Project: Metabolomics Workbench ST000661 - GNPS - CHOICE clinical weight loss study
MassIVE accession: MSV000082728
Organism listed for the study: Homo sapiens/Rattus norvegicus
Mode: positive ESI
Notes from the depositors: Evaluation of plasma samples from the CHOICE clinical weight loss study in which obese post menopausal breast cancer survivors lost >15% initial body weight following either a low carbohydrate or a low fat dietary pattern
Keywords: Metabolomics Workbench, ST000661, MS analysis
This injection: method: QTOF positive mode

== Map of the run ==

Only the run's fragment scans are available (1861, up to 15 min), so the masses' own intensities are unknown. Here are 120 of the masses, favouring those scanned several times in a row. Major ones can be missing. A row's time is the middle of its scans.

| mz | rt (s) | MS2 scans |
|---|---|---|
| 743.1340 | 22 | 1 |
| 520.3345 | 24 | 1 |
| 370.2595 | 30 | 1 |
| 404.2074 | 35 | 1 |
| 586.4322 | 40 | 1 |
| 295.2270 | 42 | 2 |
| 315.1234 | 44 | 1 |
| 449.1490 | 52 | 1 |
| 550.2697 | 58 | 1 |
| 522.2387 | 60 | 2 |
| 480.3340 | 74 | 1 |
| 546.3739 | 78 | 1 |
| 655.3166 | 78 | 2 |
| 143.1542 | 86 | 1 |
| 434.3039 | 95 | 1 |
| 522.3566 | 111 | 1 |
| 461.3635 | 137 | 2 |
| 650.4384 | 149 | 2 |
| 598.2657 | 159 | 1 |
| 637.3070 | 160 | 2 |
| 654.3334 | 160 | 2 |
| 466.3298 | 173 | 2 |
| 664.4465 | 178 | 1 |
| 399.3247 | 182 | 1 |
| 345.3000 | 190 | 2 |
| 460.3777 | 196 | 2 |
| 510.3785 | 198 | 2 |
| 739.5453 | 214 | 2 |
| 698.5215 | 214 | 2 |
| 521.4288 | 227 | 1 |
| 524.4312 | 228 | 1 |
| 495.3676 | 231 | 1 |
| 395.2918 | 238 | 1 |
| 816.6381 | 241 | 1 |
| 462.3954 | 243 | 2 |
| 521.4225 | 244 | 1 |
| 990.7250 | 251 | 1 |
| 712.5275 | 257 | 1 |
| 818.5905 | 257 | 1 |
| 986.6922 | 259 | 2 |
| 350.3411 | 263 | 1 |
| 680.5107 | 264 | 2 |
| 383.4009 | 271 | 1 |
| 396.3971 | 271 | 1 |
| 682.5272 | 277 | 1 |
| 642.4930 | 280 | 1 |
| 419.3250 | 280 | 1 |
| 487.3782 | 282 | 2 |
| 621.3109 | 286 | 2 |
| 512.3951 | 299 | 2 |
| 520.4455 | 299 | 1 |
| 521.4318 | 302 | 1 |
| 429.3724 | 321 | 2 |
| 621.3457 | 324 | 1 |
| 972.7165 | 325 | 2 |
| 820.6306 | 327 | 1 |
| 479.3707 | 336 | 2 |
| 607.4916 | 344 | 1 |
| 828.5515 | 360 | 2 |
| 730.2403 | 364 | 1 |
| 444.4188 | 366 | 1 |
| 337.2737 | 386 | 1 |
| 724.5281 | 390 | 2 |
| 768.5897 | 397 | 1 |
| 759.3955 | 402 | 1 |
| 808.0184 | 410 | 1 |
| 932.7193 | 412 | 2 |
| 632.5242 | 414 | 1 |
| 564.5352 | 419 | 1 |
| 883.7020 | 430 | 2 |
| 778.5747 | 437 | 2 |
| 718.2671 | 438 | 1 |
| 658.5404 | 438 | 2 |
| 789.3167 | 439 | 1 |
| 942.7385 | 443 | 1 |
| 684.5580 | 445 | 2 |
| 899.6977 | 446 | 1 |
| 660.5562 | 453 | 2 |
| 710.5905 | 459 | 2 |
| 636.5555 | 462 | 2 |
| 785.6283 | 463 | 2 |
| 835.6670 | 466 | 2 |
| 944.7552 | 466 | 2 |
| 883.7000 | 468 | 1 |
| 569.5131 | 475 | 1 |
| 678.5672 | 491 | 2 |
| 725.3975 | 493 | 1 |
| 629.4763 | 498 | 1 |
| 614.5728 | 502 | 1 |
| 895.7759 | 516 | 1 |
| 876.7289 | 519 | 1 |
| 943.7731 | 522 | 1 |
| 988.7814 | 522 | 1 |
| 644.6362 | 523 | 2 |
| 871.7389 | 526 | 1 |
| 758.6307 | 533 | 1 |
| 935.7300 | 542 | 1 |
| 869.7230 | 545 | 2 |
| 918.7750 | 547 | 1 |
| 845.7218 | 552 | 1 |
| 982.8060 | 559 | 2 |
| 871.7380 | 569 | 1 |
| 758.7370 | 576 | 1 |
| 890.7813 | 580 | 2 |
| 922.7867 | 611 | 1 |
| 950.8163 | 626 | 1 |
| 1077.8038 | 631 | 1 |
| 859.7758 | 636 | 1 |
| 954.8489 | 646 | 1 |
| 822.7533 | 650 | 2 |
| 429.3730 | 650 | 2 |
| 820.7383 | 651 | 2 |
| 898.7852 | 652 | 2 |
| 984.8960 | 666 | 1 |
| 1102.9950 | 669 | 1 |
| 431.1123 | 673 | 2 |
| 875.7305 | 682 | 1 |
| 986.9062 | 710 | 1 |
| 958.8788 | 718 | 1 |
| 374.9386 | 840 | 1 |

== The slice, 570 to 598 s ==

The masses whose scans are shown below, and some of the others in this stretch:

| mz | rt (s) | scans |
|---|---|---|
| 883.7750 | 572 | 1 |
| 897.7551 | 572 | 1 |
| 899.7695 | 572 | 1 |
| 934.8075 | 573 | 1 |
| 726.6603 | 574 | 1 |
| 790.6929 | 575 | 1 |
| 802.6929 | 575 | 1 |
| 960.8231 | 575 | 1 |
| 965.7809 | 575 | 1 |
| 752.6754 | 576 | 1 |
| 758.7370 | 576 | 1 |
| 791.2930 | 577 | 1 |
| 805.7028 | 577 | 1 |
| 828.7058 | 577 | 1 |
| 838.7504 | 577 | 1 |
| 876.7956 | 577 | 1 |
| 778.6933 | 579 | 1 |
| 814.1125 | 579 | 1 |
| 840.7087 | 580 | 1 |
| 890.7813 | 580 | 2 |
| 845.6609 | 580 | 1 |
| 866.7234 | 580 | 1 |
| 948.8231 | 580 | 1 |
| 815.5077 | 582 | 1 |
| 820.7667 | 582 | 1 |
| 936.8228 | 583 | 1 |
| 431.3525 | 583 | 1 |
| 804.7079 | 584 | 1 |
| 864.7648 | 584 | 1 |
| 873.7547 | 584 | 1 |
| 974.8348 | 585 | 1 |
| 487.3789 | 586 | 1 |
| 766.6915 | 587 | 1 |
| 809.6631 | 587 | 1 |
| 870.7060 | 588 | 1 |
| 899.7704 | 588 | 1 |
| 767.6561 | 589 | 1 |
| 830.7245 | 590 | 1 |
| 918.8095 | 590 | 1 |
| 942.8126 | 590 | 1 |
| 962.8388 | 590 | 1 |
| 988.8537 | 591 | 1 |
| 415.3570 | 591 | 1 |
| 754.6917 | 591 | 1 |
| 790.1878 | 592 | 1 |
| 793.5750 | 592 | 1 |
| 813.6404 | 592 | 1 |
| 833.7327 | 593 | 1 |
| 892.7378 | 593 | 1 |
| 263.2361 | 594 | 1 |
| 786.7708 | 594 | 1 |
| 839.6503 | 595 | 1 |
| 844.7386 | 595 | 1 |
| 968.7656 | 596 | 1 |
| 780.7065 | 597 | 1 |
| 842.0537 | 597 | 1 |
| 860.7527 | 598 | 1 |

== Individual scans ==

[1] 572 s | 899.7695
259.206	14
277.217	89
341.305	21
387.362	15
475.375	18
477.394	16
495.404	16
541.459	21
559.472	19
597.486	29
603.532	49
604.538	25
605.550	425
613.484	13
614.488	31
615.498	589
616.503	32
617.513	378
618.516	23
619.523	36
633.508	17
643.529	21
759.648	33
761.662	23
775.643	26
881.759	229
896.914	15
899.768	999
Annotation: Ion formula probably C57H103O7+. Another ion of the same compound would help confirm this. Estimated probability 0.65.
Peak assignments: 277.217 C18H29O2+; 597.486 C39H65O4+; 603.532 C39H71O4+; 605.550 C39H73O4+; 615.498 C39H67O5+; 617.513 C39H69O5+; 759.648 C48H87O6+; 775.643 C48H87O7+; 881.759 C57H101O6+ (loss of H2O); 899.768 precursor

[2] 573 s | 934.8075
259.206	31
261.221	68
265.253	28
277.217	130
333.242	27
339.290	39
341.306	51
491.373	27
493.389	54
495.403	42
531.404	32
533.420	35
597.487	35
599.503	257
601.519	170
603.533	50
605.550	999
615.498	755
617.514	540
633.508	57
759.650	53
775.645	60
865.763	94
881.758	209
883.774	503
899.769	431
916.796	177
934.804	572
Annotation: Ion formula probably C57H108NO8+.
Peak assignments: 261.221 C18H29O+; 277.217 C18H29O2+; 341.306 C21H41O3+; 493.389 C30H53O5+; 495.403 C30H55O5+; 601.519 C39H69O4+; 603.533 C39H71O4+; 605.550 C39H73O4+; 617.514 C39H69O5+; 633.508 C39H69O6+; 759.650 C48H87O6+; 775.645 C48H87O7+; 881.758 C57H101O6+ (loss of 2 H2O + NH3); 899.769 C57H103O7+ (loss of H2O + NH3); 916.796 C57H106NO7+ (loss of H2O); 934.804 precursor

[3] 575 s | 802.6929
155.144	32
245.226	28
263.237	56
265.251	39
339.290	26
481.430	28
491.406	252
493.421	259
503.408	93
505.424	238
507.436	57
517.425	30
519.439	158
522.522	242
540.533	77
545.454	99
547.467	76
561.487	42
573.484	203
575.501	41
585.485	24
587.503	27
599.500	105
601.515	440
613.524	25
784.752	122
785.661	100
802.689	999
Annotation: Composition C50H92NO6+; not identified further. A better scan would help confirm this.

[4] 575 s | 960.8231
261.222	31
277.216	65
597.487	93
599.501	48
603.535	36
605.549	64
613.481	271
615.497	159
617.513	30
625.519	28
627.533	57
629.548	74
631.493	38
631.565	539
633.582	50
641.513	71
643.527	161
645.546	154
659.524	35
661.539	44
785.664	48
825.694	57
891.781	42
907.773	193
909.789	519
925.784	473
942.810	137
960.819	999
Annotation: Ion formula probably C59H110NO8+. Estimated probability 0.87. Likely class: Glycerolipids.
Peak assignments: 261.222 C18H29O+; 277.216 C18H29O2+; 599.501 C39H67O4+; 603.535 C39H71O4+; 605.549 C39H73O4+; 615.497 C39H67O5+; 617.513 C39H69O5+; 627.533 C41H71O4+; 629.548 C41H73O4+; 631.493 C39H67O6+; 631.565 C41H75O4+; 633.582 C41H77O4+; 643.527 C41H71O5+; 645.546 C41H73O5+; 659.524 C41H71O6+; 661.539 C41H73O6+; 785.664 C50H89O6+; 907.773 C59H103O6+ (loss of 2 H2O + NH3); 925.784 C59H105O7+ (loss of H2O + NH3); 942.810 C59H108NO7+ (loss of H2O); 960.819 precursor

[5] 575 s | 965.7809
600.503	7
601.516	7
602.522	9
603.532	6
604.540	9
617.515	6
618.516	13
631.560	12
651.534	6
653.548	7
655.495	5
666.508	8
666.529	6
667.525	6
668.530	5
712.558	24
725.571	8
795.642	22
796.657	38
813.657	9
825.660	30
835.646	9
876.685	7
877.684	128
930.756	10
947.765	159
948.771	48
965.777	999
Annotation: Ion formula probably C59H106NaO8+.
Peak assignments: 601.516 C37H70NaO4+; 835.646 C51H88NaO7+; 947.765 C59H104NaO7+ (loss of H2O); 948.771 C59H105NaO7+•; 965.777 precursor

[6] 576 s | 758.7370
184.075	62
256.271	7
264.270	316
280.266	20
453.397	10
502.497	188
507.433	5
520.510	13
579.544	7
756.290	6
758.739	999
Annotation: Candidate ion formulas, none certain: C50H96NO3+ 0.87. Under C50H96NO3+: fragments: 520.510 C34H66NO2+, 502.497 C34H64NO+, 264.270 C18H34N+.

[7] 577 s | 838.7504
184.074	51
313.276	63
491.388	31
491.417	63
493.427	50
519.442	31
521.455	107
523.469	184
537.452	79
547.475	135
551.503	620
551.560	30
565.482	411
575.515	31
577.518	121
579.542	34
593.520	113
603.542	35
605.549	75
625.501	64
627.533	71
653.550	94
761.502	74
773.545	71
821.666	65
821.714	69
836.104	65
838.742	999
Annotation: Ion formula probably C51H100NO7+.
Peak assignments: 313.276 C19H37O3+; 493.427 C31H57O4+; 521.455 C33H61O4+; 537.452 C33H61O5+; 551.503 C35H67O4+; 565.482 C35H65O5+; 577.518 C37H69O4+; 605.549 C39H73O4+; 625.501 C37H69O7+; 838.742 precursor

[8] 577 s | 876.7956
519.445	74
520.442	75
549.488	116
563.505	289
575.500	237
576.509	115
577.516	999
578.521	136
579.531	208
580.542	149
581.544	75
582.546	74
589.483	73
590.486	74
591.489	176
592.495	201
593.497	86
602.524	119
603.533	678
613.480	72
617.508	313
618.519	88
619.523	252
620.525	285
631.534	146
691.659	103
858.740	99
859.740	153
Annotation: Ion formula probably C55H106NO6+. A better scan would help confirm this.

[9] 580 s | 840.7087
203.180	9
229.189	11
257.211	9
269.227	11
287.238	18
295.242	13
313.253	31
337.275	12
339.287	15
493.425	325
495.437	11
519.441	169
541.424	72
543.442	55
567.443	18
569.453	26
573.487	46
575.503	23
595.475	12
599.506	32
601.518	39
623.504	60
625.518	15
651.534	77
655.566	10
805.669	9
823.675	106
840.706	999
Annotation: [M+NH4]+ of TG 50:6, C53H90O6 (rule-based lipid annotation).
Peak assignments: 287.238 C20H31O+; 313.253 C22H33O+; 493.425 C31H57O4+; 519.441 C33H59O4+; 541.424 C35H57O4+; 543.442 C35H59O4+; 567.443 C37H59O4+; 573.487 C37H65O4+; 575.503 C37H67O4+; 599.506 C39H67O4+; 601.518 C39H69O4+; 623.504 C41H67O4+; 625.518 C41H69O4+; 651.534 C43H71O4+; 840.706 precursor

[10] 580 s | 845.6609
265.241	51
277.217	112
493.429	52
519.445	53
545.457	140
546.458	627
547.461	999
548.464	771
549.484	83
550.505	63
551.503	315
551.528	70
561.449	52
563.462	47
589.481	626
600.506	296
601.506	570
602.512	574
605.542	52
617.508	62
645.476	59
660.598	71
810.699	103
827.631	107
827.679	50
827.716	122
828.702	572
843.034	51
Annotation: Comes out with scan 9, and together they fit one molecule, C53H90O6, as [M+NH4]+ there and [M+Na]+ here. That would make the ion C53H90NaO6+.

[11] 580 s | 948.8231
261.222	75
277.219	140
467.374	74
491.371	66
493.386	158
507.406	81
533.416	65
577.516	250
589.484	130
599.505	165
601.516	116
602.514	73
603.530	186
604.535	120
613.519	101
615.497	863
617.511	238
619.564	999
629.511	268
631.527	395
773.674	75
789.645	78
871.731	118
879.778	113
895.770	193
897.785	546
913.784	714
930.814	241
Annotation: Ion formula probably C58H110NO8+. Estimated probability 0.78.
Peak assignments: 261.222 C18H29O+; 467.374 C28H51O5+; 491.371 C37H47+; 493.386 C37H49+; 507.406 C31H55O5+; 589.484 C37H65O5+; 601.516 C39H69O4+; 602.514 C38H68NO4+; 619.564 C40H75O4+; 631.527 C40H71O5+; 897.785 C57H103NO6+•; 913.784 C58H105O7+ (loss of H2O + NH3); 930.814 C58H108NO7+ (loss of H2O)

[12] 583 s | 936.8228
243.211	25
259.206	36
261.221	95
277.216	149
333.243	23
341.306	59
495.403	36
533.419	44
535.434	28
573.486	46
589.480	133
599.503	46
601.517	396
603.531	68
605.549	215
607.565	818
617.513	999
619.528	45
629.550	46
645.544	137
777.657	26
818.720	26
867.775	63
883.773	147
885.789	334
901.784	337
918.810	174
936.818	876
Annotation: Ion formula probably C57H110NO8+.

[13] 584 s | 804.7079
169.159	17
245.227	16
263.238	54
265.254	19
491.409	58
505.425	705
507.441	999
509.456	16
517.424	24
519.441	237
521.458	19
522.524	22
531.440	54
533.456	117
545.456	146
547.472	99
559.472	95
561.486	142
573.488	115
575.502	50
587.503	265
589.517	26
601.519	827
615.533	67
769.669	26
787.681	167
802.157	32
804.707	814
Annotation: Lipid: TG 47:3 (C50H90O6, [M+NH4]+). Sum composition; the individual chains are not resolved.
Peak assignments: 263.238 C18H31O+; 491.409 C31H55O4+; 505.425 C32H57O4+; 507.441 C32H59O4+; 519.441 C33H59O4+; 531.440 C34H59O4+; 533.456 C34H61O4+; 545.456 C35H61O4+; 547.472 C35H63O4+; 559.472 C36H63O4+; 561.486 C36H65O4+; 573.488 C37H65O4+; 575.502 C37H67O4+; 587.503 C38H67O4+; 601.519 C39H69O4+; 615.533 C40H71O4+; 787.681 C50H91O6+ (loss of NH3); 804.707 precursor

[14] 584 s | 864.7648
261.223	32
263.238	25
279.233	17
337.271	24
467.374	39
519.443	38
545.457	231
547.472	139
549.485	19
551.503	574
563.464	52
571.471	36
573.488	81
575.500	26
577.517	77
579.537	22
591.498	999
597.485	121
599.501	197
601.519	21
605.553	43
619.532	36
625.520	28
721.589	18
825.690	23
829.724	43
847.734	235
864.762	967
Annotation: Ion formula probably C53H102NO7+.
Peak assignments: 547.472 C35H63O4+; 551.503 C35H67O4+; 577.517 C37H69O4+; 591.498 C37H67O5+; 605.553 C39H73O4+; 864.762 precursor

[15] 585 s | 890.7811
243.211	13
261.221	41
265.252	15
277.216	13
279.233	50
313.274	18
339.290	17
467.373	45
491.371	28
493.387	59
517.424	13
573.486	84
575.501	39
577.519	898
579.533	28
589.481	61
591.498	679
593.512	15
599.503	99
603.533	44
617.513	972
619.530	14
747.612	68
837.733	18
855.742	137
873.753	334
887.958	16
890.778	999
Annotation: Ion formula probably C55H104NO7+.
Peak assignments: 261.221 C18H29O+; 279.233 C18H31O2+; 467.373 C28H51O5+; 493.387 C30H53O5+; 573.486 C37H65O4+; 575.501 C37H67O4+; 577.519 C37H69O4+; 589.481 C37H65O5+; 591.498 C37H67O5+; 603.533 C39H71O4+; 617.513 C39H69O5+; 747.612 C46H83O7+; 855.742 C55H99O6+ (loss of H2O + NH3); 873.753 C55H101O7+ (loss of NH3); 890.778 precursor

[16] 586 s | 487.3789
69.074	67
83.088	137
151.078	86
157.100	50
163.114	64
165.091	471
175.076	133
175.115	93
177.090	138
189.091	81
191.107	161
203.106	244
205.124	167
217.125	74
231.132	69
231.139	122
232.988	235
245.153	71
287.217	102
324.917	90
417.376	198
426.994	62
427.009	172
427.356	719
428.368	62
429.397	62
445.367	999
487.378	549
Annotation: Composition C31H51O4+; not identified further. Estimated probability 0.98.
Peak assignments: 165.091 C10H13O2+; 175.076 C11H11O2+; 177.090 C11H13O2+; 189.091 C12H13O2+; 191.107 C12H15O2+; 203.106 C13H15O2+; 205.124 C13H17O2+; 231.139 C15H19O2+; 245.153 C16H21O2+; 427.356 C29H47O2+ (loss of C2H4O2); 445.367 C29H49O3+ (loss of C2H2O); 487.378 precursor

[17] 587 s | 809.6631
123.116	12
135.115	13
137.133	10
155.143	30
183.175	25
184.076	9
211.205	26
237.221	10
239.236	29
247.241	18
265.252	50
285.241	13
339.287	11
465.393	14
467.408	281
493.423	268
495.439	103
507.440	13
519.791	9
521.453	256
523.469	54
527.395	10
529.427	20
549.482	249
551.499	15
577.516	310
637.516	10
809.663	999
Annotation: Appears at about the same time as scan 13, and the two masses fit one molecule, C50H90O6, as [M+NH4]+ there and [M+Na]+ here. Going by this scan only: Ion formula probably C45H90N2NaO8+. Another ion of the same compound would help confirm this. Estimated probability 0.57.
Peak assignments: 155.143 C10H19O+; 183.175 C12H23O+; 211.205 C14H27O+; 239.236 C16H31O+; 265.252 C18H33O+; 285.241 C17H33O3+; 523.469 C31H64NaO4+; 549.482 C30H65N2O6+; 551.499 C33H68NaO4+; 809.663 precursor

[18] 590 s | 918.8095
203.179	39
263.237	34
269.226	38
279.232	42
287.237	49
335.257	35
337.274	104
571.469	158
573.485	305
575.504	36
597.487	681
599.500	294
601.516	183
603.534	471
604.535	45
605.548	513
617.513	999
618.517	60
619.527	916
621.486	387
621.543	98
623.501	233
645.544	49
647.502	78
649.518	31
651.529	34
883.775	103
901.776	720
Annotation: Ion formula probably C57H108NO7+.
Peak assignments: 279.232 C18H31O2+; 287.237 C20H31O+; 337.274 C21H37O3+; 573.485 C37H65O4+; 601.516 C39H69O4+; 603.534 C39H71O4+; 605.548 C39H73O4+; 617.513 C39H69O5+; 619.527 C39H71O5+; 621.543 C39H73O5+; 645.544 C41H73O5+; 883.775 C57H103O6+ (loss of H2O + NH3)

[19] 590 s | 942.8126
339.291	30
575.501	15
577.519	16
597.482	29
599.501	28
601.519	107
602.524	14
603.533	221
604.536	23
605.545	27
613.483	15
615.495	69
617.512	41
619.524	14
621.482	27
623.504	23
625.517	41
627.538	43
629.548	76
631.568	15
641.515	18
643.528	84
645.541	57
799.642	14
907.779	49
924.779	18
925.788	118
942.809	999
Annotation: Ion formula probably C59H108NO7+.
Peak assignments: 339.291 C21H39O3+; 575.501 C37H67O4+; 577.519 C37H69O4+; 599.501 C39H67O4+; 601.519 C39H69O4+; 603.533 C39H71O4+; 613.483 C39H65O5+; 617.512 C39H69O5+; 625.517 C41H69O4+; 627.538 C41H71O4+; 629.548 C41H73O4+; 631.568 C41H75O4+; 641.515 C41H69O5+; 643.528 C41H71O5+; 799.642 C50H87O7+; 907.779 C59H103O6+ (loss of H2O + NH3); 925.788 C59H105O7+ (loss of NH3); 942.809 precursor

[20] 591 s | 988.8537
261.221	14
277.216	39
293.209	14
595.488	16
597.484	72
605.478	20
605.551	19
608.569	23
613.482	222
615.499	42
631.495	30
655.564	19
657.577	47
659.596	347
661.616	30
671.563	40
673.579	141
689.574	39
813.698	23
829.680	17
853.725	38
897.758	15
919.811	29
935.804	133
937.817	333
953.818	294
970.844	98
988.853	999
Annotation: Ion formula probably C61H114NO8+. A better scan would help confirm this. Estimated probability 0.76.
Peak assignments: 261.221 C18H29O+; 277.216 C18H29O2+; 605.478 C37H65O6+; 605.551 C39H73O4+; 615.499 C39H67O5+; 631.495 C39H67O6+; 655.564 C43H75O4+; 659.596 C43H79O4+; 661.616 C43H81O4+; 671.563 C43H75O5+; 673.579 C43H77O5+; 689.574 C43H77O6+; 813.698 C52H93O6+; 935.804 C61H107O6+ (loss of 2 H2O + NH3); 953.818 C61H109O7+ (loss of H2O + NH3); 970.844 C61H112NO7+ (loss of H2O); 988.853 precursor

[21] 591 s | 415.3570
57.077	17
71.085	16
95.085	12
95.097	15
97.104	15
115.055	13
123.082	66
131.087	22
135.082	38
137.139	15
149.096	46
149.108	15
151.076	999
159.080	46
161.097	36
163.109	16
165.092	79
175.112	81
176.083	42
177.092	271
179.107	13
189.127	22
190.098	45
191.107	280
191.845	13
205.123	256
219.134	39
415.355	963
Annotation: Ion formula probably C28H47O2+. Estimated probability 0.87. Likely class: Prenol lipids.
Ranked candidates for C28H46O2 [M+H]+: CC(C)=CCCC(C)CCCC(C)CCCC1(C)CCc2cc(O)c(C)c(C)c2O1: 0.14; CC(C)=CCCC(C)CCCC(C)CCCC1(C)CCc2c(C)c(O)cc(C)c2O1: 0.13; none of these: 0.73
Peak assignments: 149.096 C10H13O+; 151.076 C9H11O2+; 159.080 C11H11O+; 165.092 C10H13O2+; 175.112 C12H15O+; 177.092 C11H13O2+; 191.107 C12H15O2+; 205.123 C13H17O2+; 415.355 precursor

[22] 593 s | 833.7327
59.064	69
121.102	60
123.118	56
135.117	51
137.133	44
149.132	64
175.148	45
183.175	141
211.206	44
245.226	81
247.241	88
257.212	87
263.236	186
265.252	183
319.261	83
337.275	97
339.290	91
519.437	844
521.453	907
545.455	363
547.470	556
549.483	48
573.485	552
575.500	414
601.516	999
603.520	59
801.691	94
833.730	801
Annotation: Small ions: 149.132 C11H17+, 135.117 C10H15+, 123.118 C9H15+, 121.102 C9H13+.

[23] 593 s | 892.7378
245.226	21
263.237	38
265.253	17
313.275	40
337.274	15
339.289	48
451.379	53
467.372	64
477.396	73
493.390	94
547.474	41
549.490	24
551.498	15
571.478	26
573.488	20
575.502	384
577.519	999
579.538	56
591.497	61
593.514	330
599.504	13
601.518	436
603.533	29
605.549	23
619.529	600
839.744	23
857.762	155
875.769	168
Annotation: C57H98NO6+; most likely C57H94O6 as [M+NH4]+. No structure assigned. Estimated probability 0.90. Likely class: Glycerolipids. A better scan would help confirm this.
Peak assignments: 313.275 C19H37O3+; 339.289 C21H39O3+; 451.379 C28H51O4+; 467.372 C28H51O5+; 477.396 C30H53O4+; 493.390 C30H53O5+; 547.474 C35H63O4+; 575.502 C37H67O4+; 577.519 C37H69O4+; 579.538 C37H71O4+; 591.497 C37H67O5+; 593.514 C37H69O5+; 601.518 C39H69O4+; 619.529 C39H71O5+

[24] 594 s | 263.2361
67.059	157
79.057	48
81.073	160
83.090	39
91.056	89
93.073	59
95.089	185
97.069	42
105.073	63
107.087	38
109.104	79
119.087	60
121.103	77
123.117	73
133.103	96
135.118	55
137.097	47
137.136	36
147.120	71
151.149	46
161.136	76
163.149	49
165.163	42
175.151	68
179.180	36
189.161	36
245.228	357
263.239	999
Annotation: Small ions: 151.149 C11H19+, 137.097 C9H13O+, 123.117 C9H15+.

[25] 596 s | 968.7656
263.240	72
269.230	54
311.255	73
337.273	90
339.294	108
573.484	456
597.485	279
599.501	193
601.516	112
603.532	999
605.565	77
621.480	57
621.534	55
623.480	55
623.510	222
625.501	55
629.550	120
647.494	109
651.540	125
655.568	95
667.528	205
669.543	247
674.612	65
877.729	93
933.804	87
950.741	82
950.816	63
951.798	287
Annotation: Ion formula probably C63H102NO6+.

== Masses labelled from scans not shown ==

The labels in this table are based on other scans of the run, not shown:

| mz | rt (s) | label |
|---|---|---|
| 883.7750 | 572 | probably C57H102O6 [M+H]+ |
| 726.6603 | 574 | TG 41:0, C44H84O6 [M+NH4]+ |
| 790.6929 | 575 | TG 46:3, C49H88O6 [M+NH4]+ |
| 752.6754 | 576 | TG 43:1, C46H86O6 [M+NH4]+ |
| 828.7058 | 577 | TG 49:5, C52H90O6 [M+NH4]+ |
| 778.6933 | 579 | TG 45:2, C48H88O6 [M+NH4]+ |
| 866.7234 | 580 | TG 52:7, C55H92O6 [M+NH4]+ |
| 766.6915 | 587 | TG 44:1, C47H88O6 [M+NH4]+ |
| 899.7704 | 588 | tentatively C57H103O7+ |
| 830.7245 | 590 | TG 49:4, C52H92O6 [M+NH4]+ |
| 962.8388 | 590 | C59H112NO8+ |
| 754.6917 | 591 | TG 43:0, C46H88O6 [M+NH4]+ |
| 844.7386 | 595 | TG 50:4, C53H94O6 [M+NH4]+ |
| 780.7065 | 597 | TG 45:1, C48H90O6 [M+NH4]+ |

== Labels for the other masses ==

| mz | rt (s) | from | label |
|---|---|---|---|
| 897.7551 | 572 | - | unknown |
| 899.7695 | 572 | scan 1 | tentatively C57H103O7+ |
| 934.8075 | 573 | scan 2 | tentatively C57H108NO8+ |
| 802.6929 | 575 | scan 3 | probably C50H92NO6+ |
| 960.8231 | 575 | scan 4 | tentatively C59H110NO8+ |
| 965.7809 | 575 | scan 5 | tentatively C59H106NaO8+ |
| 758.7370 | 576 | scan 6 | unknown |
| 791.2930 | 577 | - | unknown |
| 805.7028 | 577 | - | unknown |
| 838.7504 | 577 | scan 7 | tentatively C51H100NO7+ |
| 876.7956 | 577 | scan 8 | tentatively C55H106NO6+ |
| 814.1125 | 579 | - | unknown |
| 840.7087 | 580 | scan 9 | TG 50:6, C53H90O6 [M+NH4]+ |
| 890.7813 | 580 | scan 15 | tentatively C55H104NO7+ |
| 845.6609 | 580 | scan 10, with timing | probably [M+Na]+ of the molecule that gives 840.7087 (TG 50:6) |
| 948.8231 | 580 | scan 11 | tentatively C58H110NO8+ |
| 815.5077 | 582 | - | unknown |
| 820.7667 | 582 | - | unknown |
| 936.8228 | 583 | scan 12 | tentatively C57H110NO8+ |
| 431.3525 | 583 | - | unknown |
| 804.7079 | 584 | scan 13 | TG 47:3, C50H90O6 [M+NH4]+ |
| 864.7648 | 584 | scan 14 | tentatively C53H102NO7+ |
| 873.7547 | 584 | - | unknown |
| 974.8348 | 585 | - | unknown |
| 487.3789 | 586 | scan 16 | C31H51O4+ |
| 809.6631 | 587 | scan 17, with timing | tentatively C45H90N2NaO8+, though it may just be [M+Na]+ of the molecule that gives 804.7079 (TG 47:3) |
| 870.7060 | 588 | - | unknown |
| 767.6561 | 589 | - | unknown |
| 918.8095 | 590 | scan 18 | tentatively C57H108NO7+ |
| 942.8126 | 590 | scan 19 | tentatively C59H108NO7+ |
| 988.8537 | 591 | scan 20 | tentatively C61H114NO8+ |
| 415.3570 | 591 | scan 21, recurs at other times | tentatively C28H47O2+ (perhaps background, or a peak's tail) |
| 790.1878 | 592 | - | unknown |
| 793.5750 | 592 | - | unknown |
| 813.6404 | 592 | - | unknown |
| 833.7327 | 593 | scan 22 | unknown |
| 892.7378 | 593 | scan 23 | probably C57H94O6 [M+NH4]+ |
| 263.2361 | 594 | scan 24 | unknown |
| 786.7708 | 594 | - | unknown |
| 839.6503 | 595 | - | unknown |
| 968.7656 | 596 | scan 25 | tentatively C63H102NO6+ |
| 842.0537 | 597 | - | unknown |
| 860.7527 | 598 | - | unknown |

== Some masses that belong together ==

- At 580 s, 2 masses probably come from one molecule, TG 50:6 (C53H90O6): 840.7087 [M+NH4]+ and 845.6609 [M+Na]+.